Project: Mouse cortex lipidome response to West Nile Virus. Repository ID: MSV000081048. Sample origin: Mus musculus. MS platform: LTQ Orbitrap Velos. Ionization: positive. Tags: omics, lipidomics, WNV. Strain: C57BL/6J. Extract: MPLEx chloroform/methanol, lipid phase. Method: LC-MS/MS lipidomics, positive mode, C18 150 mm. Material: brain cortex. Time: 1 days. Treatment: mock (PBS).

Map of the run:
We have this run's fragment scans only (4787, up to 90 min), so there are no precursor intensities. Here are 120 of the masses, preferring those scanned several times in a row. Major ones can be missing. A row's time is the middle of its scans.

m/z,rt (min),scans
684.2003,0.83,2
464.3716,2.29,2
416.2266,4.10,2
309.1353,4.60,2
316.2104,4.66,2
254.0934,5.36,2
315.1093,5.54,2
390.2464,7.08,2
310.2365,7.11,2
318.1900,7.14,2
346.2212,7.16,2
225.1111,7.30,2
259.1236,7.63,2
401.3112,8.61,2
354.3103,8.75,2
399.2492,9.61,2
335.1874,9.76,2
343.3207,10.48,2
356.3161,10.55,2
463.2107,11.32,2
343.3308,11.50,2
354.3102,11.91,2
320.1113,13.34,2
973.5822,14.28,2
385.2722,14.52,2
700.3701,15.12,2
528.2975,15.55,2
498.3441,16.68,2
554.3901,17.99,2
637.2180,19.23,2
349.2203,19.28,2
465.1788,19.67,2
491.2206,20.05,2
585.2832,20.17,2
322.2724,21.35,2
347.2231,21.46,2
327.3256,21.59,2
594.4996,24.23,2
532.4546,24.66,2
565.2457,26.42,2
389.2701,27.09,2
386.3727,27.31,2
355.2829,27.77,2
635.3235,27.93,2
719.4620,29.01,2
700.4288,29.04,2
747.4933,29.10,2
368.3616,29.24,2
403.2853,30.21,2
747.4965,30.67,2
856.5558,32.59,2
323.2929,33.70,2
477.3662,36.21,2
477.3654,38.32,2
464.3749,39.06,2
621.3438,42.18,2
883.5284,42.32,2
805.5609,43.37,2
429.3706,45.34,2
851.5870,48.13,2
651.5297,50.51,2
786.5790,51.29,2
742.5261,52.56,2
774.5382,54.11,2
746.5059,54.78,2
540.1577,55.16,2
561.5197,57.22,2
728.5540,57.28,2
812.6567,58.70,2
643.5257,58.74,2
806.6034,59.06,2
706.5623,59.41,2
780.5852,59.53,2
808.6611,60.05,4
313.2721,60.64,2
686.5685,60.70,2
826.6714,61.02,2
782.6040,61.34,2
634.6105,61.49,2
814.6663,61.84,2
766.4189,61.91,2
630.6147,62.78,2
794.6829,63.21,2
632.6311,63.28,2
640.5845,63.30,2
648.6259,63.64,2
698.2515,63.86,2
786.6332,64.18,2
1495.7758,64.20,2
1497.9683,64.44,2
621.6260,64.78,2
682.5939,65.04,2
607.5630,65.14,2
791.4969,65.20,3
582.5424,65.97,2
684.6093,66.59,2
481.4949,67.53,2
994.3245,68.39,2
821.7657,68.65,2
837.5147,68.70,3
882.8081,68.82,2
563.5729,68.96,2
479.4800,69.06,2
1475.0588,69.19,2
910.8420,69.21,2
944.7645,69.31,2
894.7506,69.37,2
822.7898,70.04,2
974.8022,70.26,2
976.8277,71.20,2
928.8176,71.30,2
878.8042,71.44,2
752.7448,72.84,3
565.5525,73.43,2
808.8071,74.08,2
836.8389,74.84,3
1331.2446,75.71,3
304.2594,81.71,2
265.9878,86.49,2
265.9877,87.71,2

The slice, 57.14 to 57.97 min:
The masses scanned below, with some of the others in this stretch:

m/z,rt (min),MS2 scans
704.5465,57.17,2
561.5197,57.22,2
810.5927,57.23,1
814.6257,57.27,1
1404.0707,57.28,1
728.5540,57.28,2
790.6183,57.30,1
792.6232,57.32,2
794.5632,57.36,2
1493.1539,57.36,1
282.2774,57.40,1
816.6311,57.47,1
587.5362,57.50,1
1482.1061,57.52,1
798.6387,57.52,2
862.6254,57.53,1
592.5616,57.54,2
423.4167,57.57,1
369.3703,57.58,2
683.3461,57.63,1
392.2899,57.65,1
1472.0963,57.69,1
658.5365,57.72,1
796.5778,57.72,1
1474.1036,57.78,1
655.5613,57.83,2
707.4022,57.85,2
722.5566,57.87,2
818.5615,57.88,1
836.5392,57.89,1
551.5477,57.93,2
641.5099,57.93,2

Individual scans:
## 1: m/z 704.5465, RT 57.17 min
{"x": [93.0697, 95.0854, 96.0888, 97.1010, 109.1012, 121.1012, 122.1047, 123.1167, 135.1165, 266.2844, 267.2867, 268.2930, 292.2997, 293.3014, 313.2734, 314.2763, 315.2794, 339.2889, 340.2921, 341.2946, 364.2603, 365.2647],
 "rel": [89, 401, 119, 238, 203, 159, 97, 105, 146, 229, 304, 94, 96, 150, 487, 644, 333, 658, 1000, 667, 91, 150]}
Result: Low-mass fragments fit 135.1165 C10H15+, 123.1167 C9H15+, 121.1012 C9H13+, 109.1012 C8H13+, 97.1010 C7H13+, 95.0854 C7H11+, 93.0697 C7H9+. No formula scored well. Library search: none.

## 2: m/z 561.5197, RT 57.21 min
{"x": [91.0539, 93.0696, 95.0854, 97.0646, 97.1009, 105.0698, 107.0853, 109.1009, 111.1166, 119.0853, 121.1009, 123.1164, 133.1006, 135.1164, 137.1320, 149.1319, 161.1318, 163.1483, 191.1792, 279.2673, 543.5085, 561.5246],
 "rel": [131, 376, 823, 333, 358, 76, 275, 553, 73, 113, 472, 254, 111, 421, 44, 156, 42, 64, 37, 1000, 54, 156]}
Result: Likely formula C37H68O3 ([M+H]+, ion C37H69O3+). Estimated probability 0.81.
Annotated peaks:
91.0539 C7H7+
93.0696 C7H9+
95.0854 C7H11+
97.0646 C6H9O+
97.1009 C7H13+
105.0698 C8H9+
107.0853 C8H11+
109.1009 C8H13+
111.1166 C8H15+
119.0853 C9H11+
121.1009 C9H13+
123.1164 C9H15+
133.1006 C10H13+
135.1164 C10H15+
137.1320 C10H17+
149.1319 C11H17+
161.1318 C12H17+
163.1483 C12H19+
279.2673 C19H35O+
561.5246 C37H69O3+ precursor

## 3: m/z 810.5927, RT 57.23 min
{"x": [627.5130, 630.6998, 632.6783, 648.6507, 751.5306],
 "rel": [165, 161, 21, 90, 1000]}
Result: Best ion formula, uncertain: C44H86NNaO8P+.

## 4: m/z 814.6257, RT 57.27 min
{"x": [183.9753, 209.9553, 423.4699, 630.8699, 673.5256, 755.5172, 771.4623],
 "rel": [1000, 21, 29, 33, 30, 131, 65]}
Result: Best ion formula, uncertain: C46H89NO8P+. A better scan would help confirm this.

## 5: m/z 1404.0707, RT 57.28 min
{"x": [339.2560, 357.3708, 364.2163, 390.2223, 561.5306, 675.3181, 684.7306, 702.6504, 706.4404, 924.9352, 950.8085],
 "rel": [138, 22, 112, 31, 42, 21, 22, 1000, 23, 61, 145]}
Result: Best ion formula, uncertain: C78H153N2O14P2+. This ion alone may not settle the call. Much of the strong signal is not assigned to this ion.

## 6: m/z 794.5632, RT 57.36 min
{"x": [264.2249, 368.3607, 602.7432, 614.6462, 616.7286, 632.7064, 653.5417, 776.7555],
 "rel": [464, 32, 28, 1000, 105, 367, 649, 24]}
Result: Best ion formula, uncertain: C45H81NO8P+. Much of the strong signal is not assigned to this ion.

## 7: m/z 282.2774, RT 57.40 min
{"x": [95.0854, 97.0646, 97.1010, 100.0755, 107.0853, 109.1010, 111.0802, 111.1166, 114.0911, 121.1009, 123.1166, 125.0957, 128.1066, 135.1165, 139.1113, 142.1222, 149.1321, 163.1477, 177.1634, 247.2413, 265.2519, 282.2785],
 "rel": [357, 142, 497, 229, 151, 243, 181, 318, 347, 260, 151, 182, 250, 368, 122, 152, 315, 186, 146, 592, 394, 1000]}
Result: A weak lead: FA 18:1 amide, C18H35NO, [M+H]+. Estimated probability 0.53.
Annotated peaks:
95.0854 C7H11+ loss of C11H25NO
97.0646 C6H9O+ loss of C12H27N
97.1010 C7H13+ loss of C11H23NO
100.0755 C5H10NO+ loss of C13H26
107.0853 C8H11+
109.1010 C8H13+ loss of C10H23NO
111.0802 C7H11O+ loss of C11H25N
111.1166 C8H15+ loss of C10H21NO
114.0911 C6H12NO+ loss of C12H24
121.1009 C9H13+
123.1166 C9H15+ loss of C9H21NO
125.0957 C8H13O+ loss of C10H23N
128.1066 C7H14NO+ loss of C11H22
135.1165 C10H15+
139.1113 C9H15O+ loss of C9H21N
142.1222 C8H16NO+ loss of C10H20
149.1321 C11H17+
247.2413 C18H31+ loss of H2O + NH3
265.2519 C18H33O+ loss of NH3
282.2785 C18H36NO+ precursor

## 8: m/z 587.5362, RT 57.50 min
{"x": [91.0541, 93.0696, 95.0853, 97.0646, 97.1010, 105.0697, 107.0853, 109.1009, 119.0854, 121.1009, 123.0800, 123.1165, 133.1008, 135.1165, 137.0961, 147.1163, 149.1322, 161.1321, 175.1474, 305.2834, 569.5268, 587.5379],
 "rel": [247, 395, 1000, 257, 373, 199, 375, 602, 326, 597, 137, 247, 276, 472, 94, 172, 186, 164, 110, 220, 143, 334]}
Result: Best ion formula, uncertain: C39H71O3+. Estimated probability 0.71.
Annotated peaks:
91.0541 C7H7+
93.0696 C7H9+
95.0853 C7H11+
97.0646 C6H9O+
97.1010 C7H13+
105.0697 C8H9+
107.0853 C8H11+
109.1009 C8H13+
119.0854 C9H11+
121.1009 C9H13+
123.0800 C8H11O+
123.1165 C9H15+
133.1008 C10H13+
135.1165 C10H15+
137.0961 C9H13O+
147.1163 C11H15+
149.1322 C11H17+
161.1321 C12H17+
175.1474 C13H19+
305.2834 C21H37O+
569.5268 C39H69O2+ loss of H2O
587.5379 C39H71O3+ precursor

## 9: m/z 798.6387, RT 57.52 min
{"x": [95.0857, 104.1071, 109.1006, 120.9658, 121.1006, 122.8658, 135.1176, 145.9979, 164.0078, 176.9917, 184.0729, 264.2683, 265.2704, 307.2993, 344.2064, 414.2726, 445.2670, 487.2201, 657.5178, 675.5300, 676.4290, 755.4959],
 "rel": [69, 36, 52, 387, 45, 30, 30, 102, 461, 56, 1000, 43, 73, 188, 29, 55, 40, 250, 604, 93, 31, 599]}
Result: Low-mass fragments fit 109.1006 C8H13+, 95.0857 C7H11+. No formula scored well. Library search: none.

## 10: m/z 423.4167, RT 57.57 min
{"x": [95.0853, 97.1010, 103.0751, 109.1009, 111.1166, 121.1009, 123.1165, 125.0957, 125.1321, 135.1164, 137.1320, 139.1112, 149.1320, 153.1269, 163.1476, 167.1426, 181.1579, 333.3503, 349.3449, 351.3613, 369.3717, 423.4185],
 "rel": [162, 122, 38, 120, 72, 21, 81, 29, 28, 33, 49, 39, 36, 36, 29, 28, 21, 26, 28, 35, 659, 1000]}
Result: Tentative formulas, best first: C28H55O2+, score 0.82. If right, neutral C28H54O2, [M+H]+. Under C28H55O2+: fragments: 369.3717 C24H49O2+, 351.3613 C24H47O+, 349.3449 C24H45O+, 167.1426 C11H19O+, 163.1476 C12H19+, 153.1269 C10H17O+, 149.1320 C11H17+, 139.1112 C9H15O+, 137.1320 C10H17+, 135.1164 C10H15+, 125.1321 C9H17+, 125.0957 C8H13O+, 123.1165 C9H15+, 111.1166 C8H15+, 109.1009 C8H13+, 103.0751 C5H11O2+, 97.1010 C7H13+, 95.0853 C7H11+. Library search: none.

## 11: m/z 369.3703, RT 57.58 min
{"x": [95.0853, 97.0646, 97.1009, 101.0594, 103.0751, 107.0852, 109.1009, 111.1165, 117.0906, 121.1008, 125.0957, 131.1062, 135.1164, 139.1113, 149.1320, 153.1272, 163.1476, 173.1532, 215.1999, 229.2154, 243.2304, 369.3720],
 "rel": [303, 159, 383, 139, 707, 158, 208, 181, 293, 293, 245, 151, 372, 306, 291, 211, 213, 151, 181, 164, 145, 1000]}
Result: Best ion formula, uncertain: C24H49O2+. Estimated probability 0.89. Likely class: Fatty Acyls.
Annotated peaks:
95.0853 C7H11+
97.0646 C6H9O+
97.1009 C7H13+
101.0594 C5H9O2+
103.0751 C5H11O2+
107.0852 C8H11+
109.1009 C8H13+
111.1165 C8H15+
117.0906 C6H13O2+
121.1008 C9H13+
125.0957 C8H13O+
131.1062 C7H15O2+
135.1164 C10H15+
139.1113 C9H15O+
149.1320 C11H17+
153.1272 C10H17O+
163.1476 C12H19+
173.1532 C10H21O2+ loss of C14H28
215.1999 C13H27O2+ loss of C11H22
229.2154 C14H29O2+ loss of C10H20
243.2304 C15H31O2+ loss of C9H18
369.3720 C24H49O2+ precursor

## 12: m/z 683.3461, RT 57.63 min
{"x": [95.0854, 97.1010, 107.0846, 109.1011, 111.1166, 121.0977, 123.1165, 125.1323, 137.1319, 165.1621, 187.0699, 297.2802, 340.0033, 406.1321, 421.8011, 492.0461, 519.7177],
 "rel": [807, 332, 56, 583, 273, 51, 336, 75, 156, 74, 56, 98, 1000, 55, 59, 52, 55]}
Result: Low-mass fragments fit 137.1319 C10H17+, 125.1323 C9H17+, 123.1165 C9H15+, 111.1166 C8H15+, 109.1011 C8H13+, 107.0846 C8H11+, 97.1010 C7H13+, 95.0854 C7H11+. No formula scored well. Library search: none.

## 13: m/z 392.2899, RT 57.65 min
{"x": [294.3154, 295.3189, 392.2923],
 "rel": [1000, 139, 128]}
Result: Mass differences fit H3PO4 to 294.3154. Tentative formulas, best first: C20H43NO4P+, score 0.13. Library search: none.

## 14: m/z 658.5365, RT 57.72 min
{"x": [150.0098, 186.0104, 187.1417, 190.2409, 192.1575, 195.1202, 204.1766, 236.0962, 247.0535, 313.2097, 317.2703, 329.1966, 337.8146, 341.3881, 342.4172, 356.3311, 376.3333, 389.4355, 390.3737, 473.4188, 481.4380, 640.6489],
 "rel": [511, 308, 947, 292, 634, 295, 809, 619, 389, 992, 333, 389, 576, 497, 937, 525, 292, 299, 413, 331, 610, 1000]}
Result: Ion formula C41H72NO5+; adduct and structure open. A better scan would help confirm this.

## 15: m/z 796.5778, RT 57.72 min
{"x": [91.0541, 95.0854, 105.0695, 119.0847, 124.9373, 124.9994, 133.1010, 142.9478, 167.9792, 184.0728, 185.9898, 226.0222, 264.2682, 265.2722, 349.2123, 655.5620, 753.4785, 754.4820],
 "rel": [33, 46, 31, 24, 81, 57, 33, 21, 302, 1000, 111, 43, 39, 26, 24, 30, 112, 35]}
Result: Ion formula C45H83NO8P+; adduct and structure open. Estimated probability 0.92. Likely class: Glycerophospholipids. A better scan would help confirm this.
Annotated peaks:
95.0854 C7H11+
124.9994 C2H6O4P+
184.0728 C5H15NO4P+

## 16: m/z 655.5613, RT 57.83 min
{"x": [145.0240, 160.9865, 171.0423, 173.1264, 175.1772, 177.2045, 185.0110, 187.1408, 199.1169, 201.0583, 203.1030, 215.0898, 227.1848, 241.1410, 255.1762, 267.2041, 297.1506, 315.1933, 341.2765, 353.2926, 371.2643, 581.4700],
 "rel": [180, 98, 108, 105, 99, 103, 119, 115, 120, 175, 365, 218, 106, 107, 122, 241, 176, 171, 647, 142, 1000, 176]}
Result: Ion formula C43H75O4+; adduct and structure open. A better scan would help confirm this. Much of the strong signal is not assigned to this ion.

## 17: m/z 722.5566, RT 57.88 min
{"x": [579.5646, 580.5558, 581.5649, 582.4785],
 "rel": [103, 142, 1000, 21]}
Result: Best ion formula, uncertain: C39H79NO8P+. The selected precursor is its M+2 isotope peak. Estimated probability 0.54.

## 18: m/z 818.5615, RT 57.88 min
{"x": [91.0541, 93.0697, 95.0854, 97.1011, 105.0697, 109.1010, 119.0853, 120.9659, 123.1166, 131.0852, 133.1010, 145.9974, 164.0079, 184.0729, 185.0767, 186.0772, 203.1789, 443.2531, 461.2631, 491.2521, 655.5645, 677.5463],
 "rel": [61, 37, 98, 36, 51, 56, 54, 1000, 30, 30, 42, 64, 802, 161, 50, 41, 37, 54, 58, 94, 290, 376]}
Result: Ion formula C45H82NNaO8P+; adduct and structure open. Estimated probability 0.97. Likely class: Glycerophospholipids.
Annotated peaks:
91.0541 C7H7+
95.0854 C7H11+
105.0697 C8H9+
109.1010 C8H13+
119.0853 C9H11+
133.1010 C10H13+
145.9974 C2H6NNaO3P+
164.0079 C2H8NNaO4P+
491.2521 C25H41NaO6P+
677.5463 C43H74NaO4+ loss of C2H8NO4P

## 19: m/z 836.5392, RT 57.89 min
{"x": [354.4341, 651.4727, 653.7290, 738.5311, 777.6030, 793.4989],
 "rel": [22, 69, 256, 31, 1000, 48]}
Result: Best ion formula, uncertain: C46H79NO10P+. Much of the strong signal is not assigned to this ion.

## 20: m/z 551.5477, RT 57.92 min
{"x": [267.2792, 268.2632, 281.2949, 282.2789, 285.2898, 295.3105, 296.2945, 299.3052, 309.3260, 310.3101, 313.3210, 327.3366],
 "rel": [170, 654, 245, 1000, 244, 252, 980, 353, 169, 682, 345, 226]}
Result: Tentatively N-[2-(hexadecanoylamino)ethyl]heptadecanamide, CCCCCCCCCCCCCCCCC(=O)NCCNC(=O)CCCCCCCCCCCCCCC or a related isomer (C35H70N2O2, [M+H]+). Estimated probability 0.57. Likely class: Fatty Acyls.
Annotated peaks:
267.2792 C17H35N2+
268.2632 C17H34NO+
281.2949 C18H37N2+
282.2789 C18H36NO+
285.2898 C17H37N2O+
295.3105 C19H39N2+
296.2945 C19H38NO+
299.3052 C18H39N2O+
309.3260 C20H41N2+
310.3101 C20H40NO+
313.3210 C19H41N2O+
327.3366 C20H43N2O+

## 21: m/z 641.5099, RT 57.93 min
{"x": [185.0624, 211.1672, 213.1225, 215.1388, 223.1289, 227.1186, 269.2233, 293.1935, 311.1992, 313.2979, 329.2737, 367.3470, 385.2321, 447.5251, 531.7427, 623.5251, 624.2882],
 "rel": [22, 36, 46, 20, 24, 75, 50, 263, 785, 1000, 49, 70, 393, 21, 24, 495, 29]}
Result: Ion formula C41H69O5+; adduct and structure open. A better scan would help confirm this. Much of the strong signal is not assigned to this ion.

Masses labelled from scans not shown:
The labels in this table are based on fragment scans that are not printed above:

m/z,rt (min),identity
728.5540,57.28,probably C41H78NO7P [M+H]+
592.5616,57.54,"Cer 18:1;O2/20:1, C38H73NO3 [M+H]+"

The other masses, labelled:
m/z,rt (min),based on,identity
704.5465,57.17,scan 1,unknown
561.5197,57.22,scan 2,probably C37H68O3 [M+H]+
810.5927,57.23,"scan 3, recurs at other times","tentatively C44H86NNaO8P+ (perhaps background, or a peak's tail)"
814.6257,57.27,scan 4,tentatively C46H89NO8P+
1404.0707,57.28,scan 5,tentatively C78H153N2O14P2+ (the spectrum may be mixed)
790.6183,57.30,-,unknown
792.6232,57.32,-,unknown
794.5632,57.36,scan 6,tentatively C45H81NO8P+ (the spectrum may be mixed)
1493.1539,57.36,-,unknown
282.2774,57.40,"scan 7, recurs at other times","tentatively FA 18:1 amide, C18H35NO [M+H]+, usually a lab contaminant (perhaps background, or a peak's tail)"
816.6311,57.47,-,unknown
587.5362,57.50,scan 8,tentatively C39H71O3+
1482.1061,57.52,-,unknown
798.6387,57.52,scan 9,unknown
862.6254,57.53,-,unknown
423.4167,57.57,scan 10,unknown
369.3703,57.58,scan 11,tentatively C24H49O2+
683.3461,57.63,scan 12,unknown
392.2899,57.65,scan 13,unknown
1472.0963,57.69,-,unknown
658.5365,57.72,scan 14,probably C41H72NO5+
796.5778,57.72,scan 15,probably C45H83NO8P+
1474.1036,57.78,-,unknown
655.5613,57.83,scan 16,probably C43H75O4+ (the spectrum may be mixed)
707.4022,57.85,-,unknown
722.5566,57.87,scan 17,perhaps an isotope peak of C39H79NO8P+
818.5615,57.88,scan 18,C45H82NNaO8P+
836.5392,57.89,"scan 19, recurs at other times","tentatively C46H79NO10P+ (the spectrum may be mixed) (perhaps background, or a peak's tail)"
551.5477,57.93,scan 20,"tentatively N-[2-(hexadecanoylamino)ethyl]heptadecanamide or an isomer, C35H70N2O2 [M+H]+, usually a lab contaminant"
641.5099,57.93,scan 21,probably C41H69O5+ (the spectrum may be mixed)